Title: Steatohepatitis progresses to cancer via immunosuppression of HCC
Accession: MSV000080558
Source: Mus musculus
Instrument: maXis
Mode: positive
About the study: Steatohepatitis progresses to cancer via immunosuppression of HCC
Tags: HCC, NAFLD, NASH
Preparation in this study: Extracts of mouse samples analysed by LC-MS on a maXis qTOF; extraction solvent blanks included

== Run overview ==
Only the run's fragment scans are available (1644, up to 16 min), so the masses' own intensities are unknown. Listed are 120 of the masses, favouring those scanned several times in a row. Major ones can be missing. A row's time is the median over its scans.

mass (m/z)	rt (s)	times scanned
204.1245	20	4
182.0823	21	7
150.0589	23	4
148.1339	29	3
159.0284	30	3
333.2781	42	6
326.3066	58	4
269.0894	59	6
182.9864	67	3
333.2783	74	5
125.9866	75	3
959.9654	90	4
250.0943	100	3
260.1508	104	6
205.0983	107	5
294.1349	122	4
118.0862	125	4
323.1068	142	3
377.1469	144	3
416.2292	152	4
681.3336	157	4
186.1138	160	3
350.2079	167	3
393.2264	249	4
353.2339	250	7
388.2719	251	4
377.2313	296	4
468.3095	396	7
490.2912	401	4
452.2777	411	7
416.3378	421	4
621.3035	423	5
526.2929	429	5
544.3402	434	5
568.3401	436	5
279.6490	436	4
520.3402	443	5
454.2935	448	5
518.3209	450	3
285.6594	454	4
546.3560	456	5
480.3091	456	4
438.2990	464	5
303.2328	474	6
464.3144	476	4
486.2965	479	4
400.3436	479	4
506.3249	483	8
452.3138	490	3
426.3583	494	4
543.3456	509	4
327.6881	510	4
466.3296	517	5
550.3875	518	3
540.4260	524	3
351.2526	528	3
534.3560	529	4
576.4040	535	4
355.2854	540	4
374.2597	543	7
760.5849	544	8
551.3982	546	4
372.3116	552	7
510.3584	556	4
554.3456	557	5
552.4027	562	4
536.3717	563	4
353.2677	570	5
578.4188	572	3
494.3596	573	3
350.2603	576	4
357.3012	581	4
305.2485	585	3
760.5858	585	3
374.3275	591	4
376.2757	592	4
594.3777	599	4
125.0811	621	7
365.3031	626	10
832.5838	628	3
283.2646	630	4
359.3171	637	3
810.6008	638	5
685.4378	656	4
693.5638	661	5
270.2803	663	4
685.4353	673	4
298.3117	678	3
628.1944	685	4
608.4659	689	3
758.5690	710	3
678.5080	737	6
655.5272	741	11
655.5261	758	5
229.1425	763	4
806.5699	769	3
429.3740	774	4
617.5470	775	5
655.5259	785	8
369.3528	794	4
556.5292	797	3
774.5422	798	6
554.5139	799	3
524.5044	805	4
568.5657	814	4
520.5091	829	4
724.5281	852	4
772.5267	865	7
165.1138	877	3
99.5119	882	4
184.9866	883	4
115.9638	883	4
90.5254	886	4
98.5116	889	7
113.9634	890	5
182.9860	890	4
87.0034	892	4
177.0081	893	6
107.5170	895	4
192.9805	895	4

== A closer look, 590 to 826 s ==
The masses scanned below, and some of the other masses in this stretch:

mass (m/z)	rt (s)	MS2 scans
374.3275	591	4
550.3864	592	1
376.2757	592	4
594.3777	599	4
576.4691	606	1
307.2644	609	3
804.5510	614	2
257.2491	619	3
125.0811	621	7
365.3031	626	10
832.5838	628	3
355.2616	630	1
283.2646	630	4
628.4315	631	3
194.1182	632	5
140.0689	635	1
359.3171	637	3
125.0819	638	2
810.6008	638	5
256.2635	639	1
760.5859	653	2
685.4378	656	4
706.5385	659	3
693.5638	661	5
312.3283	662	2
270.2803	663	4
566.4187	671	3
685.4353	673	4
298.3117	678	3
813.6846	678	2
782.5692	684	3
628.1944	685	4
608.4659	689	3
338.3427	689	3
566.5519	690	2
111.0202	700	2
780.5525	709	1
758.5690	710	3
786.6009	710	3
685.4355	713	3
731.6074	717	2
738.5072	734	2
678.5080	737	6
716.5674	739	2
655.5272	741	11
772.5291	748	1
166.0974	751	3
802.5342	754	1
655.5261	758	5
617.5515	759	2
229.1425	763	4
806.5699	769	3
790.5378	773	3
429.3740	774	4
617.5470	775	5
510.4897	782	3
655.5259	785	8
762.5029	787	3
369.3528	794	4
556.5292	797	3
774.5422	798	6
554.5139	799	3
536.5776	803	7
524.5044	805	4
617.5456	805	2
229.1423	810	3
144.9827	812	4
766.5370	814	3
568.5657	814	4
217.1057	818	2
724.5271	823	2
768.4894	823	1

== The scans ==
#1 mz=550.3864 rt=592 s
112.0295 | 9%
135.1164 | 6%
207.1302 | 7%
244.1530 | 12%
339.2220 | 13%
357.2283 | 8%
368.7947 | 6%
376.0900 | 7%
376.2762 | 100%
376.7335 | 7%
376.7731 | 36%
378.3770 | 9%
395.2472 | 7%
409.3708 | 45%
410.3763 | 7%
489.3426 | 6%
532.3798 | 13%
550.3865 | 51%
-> Lipid: LPE 23:1 (C28H56NO7P, [M+H]+).
Peak assignments: 135.1164 C10H15+ | 409.3708 C26H49O3+ (loss of C2H8NO4P) | 532.3798 C28H55NO6P+ (loss of H2O) | 550.3865 C28H57NO7P+ precursor

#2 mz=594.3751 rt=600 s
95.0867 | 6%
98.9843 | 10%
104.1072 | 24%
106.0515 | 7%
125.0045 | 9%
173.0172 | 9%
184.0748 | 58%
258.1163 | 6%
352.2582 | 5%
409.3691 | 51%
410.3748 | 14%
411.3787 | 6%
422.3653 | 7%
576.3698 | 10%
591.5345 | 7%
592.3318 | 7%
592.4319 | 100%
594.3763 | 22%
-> Ion formula C29H57NO9P+; adduct and structure open. Confidence 0.99. Class: Glycerophospholipids.
Peak assignments: 95.0867 C7H11+ | 98.9843 H4O4P+ | 104.1072 C5H14NO+ | 184.0748 C5H15NO4P+ | 409.3691 C26H49O3+ (loss of C3H8NO6P) | 422.3653 C26H48NO3+ (loss of C3H9O6P) | 576.3698 C29H55NO8P+ (loss of H2O) | 594.3763 C29H57NO9P+ precursor

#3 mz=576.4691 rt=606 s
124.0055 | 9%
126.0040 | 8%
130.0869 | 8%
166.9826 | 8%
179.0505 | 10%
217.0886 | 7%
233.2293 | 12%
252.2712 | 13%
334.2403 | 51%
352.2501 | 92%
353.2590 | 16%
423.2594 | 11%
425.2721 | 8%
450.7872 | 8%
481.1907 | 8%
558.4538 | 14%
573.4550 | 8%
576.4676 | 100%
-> Fragments with one fitting formula: 130.0869 C6H12NO2+.

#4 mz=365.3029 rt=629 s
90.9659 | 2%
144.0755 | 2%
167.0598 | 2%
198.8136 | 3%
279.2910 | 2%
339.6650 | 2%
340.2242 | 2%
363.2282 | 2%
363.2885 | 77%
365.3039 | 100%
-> Ion formula C21H42NaO3+; adduct and structure open. Another ion of the same compound would help confirm this.

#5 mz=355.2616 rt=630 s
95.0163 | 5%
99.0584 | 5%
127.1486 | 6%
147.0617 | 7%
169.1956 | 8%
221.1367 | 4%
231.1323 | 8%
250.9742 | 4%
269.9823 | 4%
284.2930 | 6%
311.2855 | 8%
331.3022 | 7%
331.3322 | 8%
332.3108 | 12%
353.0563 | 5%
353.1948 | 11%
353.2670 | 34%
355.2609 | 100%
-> Ion formula C22H36NaO2+; adduct and structure open. Another ion of the same compound would help confirm this.

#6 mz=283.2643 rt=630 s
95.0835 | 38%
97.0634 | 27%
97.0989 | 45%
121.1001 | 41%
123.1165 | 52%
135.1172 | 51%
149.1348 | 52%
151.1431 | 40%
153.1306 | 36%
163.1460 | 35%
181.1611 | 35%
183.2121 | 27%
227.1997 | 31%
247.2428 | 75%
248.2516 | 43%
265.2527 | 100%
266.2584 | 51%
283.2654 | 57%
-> Ion formula C18H35O2+; adduct and structure open.

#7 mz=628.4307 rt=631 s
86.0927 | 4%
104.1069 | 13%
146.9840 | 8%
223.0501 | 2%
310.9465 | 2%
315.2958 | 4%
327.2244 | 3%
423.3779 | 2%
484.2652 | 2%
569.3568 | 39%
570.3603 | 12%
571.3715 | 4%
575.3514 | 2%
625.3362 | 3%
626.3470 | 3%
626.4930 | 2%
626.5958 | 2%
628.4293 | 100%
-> Lipid LPC 24:1 (C32H64NO7P, [M+Na]+); chains and positions are not fixed. Confidence 0.91.
Peak assignments: 104.1069 C5H14NO+ | 146.9840 C4H4O4P+ | 569.3568 C29H55NaO7P+ (loss of C3H9N) | 571.3715 C29H57NaO7P+ (loss of C3H7N) | 628.4293 C32H64NNaO7P+ precursor

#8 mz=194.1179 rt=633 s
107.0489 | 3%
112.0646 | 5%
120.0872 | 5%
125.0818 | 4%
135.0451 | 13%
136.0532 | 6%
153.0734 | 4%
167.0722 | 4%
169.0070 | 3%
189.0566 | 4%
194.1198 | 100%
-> Neutral losses: C3H9N to 135.0451.

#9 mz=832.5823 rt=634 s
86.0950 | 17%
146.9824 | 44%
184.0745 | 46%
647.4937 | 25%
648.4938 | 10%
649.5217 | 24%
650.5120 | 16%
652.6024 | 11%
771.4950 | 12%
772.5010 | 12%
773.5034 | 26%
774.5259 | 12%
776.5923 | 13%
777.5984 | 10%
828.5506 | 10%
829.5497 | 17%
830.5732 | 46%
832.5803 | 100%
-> No confident match or formula.

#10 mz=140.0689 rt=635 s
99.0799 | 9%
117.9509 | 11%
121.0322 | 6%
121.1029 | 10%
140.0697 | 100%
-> Tentative composition C5H11NNaO2+. Another ion of the same compound would help confirm this.

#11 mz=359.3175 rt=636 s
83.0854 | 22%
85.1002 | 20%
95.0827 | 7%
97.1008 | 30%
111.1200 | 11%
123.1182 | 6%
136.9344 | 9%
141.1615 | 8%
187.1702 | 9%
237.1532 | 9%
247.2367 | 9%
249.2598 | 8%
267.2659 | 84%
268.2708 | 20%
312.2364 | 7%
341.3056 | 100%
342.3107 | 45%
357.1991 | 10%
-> Ion formula C21H43O4+; adduct and structure open. This scan alone may not settle the call.

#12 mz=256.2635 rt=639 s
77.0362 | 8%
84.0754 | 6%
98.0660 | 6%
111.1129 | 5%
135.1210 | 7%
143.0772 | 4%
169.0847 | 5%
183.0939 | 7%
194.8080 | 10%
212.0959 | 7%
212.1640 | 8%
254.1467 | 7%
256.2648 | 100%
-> Tentative composition C16H34NO+. This scan alone may not settle the call.

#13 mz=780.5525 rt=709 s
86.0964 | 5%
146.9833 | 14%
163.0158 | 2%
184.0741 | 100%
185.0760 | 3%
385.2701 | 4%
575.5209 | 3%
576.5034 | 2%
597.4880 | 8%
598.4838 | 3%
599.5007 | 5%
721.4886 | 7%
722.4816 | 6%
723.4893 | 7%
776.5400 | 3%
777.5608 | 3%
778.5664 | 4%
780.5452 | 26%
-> Ion formula C42H80NNaO8P+; adduct and structure open. Another ion of the same compound would help confirm this. Confidence 0.98.
Peak assignments: 86.0964 C5H12N+ | 599.5007 C37H68NaO4+ (loss of C5H12NO4P) | 780.5452 C42H80NNaO8P+ precursor

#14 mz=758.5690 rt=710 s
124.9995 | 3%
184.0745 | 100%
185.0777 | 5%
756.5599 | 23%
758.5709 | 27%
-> PC 34:2, C42H80NO8P, [M+H]+; phosphatidylcholine by its class-specific fragments. Only the total of carbons and double bonds is known.
Peak assignments: 184.0745 C5H15NO4P+ | 758.5709 C42H81NO8P+ precursor

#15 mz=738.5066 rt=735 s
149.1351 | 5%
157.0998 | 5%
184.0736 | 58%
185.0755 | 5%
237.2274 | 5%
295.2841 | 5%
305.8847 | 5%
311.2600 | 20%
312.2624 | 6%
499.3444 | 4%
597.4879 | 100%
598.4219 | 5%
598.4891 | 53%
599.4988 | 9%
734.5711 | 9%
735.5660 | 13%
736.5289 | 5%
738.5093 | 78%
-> Ion formula C41H73NO8P+; adduct and structure open. Confidence 1.00.
Peak assignments: 184.0736 C5H15NO4P+ | 311.2600 C19H35O3+ | 499.3444 C31H47O5+ | 598.4219 C33H61NO6P+ (loss of C8H12O2) | 738.5093 C41H73NO8P+ precursor

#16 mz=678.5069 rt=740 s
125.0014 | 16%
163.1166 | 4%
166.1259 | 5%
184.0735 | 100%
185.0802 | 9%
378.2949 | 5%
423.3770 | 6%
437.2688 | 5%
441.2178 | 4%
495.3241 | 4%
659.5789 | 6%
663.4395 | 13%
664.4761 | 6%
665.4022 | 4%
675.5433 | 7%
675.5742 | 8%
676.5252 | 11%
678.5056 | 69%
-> phosphatidylcholine; PC 28:0; C36H72NO8P; [M+H]+.
Peak assignments: 184.0735 C5H15NO4P+ | 185.0802 C9H13O4+ | 437.2688 C21H42O7P+ | 678.5056 C36H73NO8P+ precursor

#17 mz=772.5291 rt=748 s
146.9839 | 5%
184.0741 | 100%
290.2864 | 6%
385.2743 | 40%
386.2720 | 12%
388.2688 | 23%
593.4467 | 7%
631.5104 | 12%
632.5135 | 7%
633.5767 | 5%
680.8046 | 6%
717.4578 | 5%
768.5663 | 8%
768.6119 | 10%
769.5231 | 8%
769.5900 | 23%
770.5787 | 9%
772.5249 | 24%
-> Ion formula C45H75NO7P+; adduct and structure open. Confidence 0.90. Class: Glycerophospholipids.
Peak assignments: 146.9839 C4H4O4P+ | 184.0741 C5H15NO4P+ | 290.2864 C20H36N+ | 386.2720 C24H36NO3+ | 631.5104 C43H67O3+ (loss of C2H8NO4P) | 772.5249 C45H75NO7P+ precursor

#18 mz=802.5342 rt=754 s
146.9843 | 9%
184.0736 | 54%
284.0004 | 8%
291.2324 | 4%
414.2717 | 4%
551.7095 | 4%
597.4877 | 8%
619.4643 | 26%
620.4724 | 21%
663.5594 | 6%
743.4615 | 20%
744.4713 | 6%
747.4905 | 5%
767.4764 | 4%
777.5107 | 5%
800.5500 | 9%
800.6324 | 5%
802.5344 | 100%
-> Ion formula C44H78NNaO8P+; adduct and structure open. Confidence 0.92. Class: Glycerophospholipids. Another ion of the same compound would help confirm this.
Peak assignments: 146.9843 C4H4O4P+ | 291.2324 C19H31O2+ | 743.4615 C41H69NaO8P+ (loss of C3H9N) | 744.4713 C41H70NaO8P+• | 747.4905 C41H73NaO8P+ (loss of C3H5N) | 802.5344 C44H78NNaO8P+ precursor

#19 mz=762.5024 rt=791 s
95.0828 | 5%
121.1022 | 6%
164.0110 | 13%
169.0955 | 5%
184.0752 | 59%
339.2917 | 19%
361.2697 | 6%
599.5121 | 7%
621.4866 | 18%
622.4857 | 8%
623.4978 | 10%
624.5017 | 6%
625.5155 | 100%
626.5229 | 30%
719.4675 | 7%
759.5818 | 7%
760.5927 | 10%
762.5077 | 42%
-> Tentative composition C41H74NNaO8P+. Confidence 0.64.
Peak assignments: 121.1022 C9H13+ | 184.0752 C12H10NO+ | 339.2917 C21H39O3+ | 621.4866 C39H66NaO4+ (loss of C2H8NO4P) | 625.5155 C39H70NaO4+ (loss of C2H4NO4P) | 719.4675 C39H69NaO8P+ (loss of C2H5N) | 762.5077 C41H74NNaO8P+ precursor

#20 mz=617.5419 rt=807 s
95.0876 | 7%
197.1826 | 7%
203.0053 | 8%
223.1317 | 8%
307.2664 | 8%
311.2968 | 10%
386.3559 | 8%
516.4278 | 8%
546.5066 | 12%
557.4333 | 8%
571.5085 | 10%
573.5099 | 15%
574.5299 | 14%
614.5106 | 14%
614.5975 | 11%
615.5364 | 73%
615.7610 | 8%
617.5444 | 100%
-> Unassigned.

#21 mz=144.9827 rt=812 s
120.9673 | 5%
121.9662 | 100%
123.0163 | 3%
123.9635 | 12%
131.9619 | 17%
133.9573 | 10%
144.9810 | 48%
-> Likely inorganic or metal-containing ion. Confidence 0.80.

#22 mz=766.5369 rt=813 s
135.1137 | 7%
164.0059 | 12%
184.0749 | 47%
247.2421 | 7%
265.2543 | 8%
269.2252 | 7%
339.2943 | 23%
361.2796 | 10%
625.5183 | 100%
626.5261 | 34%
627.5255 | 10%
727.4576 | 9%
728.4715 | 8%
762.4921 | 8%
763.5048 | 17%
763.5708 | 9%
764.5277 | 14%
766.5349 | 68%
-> Tentative composition C43H77NO8P+.

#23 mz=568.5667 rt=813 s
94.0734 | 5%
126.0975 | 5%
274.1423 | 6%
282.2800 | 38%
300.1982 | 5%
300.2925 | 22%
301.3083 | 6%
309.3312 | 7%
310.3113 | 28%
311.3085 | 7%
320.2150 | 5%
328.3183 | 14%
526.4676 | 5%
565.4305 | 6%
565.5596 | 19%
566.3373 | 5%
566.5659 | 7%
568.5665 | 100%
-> Ion formula C36H74NO3+; adduct and structure open. This scan alone may not settle the call.

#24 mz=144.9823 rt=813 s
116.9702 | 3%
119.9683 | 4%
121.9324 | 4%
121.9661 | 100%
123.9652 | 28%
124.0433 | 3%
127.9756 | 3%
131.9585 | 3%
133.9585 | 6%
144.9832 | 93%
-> Likely inorganic or metal-containing ion. Confidence 0.80.

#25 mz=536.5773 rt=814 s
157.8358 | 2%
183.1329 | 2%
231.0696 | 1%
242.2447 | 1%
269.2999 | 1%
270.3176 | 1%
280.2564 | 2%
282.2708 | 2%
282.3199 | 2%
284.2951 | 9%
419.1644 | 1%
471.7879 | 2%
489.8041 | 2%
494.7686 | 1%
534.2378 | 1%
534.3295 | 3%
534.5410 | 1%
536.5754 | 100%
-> Likely formula C36H73NO ([M+H]+, ion C36H74NO+).

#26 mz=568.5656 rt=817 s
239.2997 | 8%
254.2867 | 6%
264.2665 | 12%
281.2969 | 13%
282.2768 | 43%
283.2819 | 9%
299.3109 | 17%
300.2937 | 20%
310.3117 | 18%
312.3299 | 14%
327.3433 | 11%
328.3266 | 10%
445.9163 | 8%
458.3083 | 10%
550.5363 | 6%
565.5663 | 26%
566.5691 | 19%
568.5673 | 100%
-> Ion formula C36H74NO3+; adduct and structure open. This scan alone may not settle the call.

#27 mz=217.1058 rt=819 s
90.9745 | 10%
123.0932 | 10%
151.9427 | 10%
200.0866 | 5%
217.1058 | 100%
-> Likely inorganic or metal-containing ion. This scan alone may not settle the call. Confidence 0.74.

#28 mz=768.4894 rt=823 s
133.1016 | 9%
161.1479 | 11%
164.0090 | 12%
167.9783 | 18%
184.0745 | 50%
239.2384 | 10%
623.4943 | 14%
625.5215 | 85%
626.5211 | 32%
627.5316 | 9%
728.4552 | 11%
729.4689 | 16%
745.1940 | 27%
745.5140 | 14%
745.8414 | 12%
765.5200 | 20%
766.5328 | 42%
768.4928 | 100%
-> Fragments with one fitting formula: 133.1016 C10H13+.

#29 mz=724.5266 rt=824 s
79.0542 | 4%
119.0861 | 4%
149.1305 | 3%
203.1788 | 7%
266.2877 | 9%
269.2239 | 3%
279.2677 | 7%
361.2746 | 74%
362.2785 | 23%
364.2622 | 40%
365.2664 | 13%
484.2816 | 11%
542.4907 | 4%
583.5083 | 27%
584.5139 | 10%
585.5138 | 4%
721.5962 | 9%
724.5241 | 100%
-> Likely formula C41H74NO7P ([M+H]+, ion C41H75NO7P+). Confidence 0.97. Class: Glycerophospholipids.
Peak assignments: 79.0542 C6H7+ | 119.0861 C9H11+ | 203.1788 C15H23+ | 279.2677 C19H35O+ | 361.2746 C23H37O3+ | 484.2816 C25H43NO6P+ | 583.5083 C39H67O3+ (loss of C2H8NO4P) | 724.5241 C41H75NO7P+ precursor

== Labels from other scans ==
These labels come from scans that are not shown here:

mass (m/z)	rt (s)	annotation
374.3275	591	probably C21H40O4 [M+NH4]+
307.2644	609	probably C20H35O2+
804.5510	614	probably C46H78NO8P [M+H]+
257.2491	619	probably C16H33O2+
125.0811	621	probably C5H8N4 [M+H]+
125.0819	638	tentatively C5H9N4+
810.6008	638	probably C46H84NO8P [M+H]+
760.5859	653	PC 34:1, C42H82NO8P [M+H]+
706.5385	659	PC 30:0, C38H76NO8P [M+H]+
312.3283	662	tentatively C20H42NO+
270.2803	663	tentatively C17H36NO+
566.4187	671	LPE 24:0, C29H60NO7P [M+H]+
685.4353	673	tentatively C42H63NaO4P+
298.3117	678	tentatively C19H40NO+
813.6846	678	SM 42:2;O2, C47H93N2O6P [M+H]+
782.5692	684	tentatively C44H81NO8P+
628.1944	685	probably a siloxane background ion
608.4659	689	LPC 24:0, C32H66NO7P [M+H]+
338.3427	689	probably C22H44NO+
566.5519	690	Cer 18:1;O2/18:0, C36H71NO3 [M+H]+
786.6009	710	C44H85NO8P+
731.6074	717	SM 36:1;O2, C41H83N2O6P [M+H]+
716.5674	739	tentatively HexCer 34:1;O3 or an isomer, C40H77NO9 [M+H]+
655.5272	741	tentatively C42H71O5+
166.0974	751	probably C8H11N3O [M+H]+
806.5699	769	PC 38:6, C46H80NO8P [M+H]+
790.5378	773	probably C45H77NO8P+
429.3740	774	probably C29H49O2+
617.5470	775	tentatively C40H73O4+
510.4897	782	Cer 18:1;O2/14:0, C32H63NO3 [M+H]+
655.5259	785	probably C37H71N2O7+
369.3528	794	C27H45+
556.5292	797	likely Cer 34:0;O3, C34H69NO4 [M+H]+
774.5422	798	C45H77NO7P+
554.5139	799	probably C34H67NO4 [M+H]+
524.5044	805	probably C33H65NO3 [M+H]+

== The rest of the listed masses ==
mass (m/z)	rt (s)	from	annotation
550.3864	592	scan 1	LPE 23:1, C28H56NO7P [M+H]+
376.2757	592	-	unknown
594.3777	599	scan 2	C29H57NO9P+
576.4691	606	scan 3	unknown
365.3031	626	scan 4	probably C21H42NaO3+
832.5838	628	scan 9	unknown
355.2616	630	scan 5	probably C22H36NaO2+
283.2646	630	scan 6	probably C18H35O2+
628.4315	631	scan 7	LPC 24:1, C32H64NO7P [M+Na]+
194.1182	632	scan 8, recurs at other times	unknown (perhaps background, or a peak's tail)
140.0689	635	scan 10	tentatively C5H11NNaO2+
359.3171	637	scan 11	probably C21H43O4+
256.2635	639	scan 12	tentatively C16H34NO+
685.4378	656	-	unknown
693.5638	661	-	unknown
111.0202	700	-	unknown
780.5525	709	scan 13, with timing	probably [M+Na]+ of the molecule that gives 758.5690 (PC 34:2)
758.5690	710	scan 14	PC 34:2, C42H80NO8P [M+H]+
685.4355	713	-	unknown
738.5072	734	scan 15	C41H73NO8P+
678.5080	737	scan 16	PC 28:0, C36H72NO8P [M+H]+
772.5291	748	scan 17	C45H75NO7P+
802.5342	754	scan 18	probably C44H78NNaO8P+
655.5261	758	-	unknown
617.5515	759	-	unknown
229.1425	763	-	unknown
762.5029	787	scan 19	tentatively C41H74NNaO8P+
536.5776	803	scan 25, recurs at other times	probably C36H73NO [M+H]+ (perhaps background, or a peak's tail)
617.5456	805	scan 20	unknown
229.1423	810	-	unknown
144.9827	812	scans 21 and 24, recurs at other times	probably an inorganic or metal-containing ion (perhaps background, or a peak's tail)
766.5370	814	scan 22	tentatively C43H77NO8P+
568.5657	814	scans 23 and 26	probably C36H74NO3+
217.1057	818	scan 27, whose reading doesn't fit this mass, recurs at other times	unknown (perhaps background, or a peak's tail)
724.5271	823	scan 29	probably C41H74NO7P [M+H]+
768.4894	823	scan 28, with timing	probably [M+2Na-H]+ of the molecule that gives 724.5271 (C41H74NO7P)

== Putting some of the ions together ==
- At 710 s, 2 masses probably come from one molecule, PC 34:2 (C42H80NO8P): 758.5690 [M+H]+ and 780.5525 [M+Na]+.
- At 823 s, 2 masses probably come from one molecule, C41H74NO7P: 724.5271 [M+H]+ and 768.4894 [M+2Na-H]+.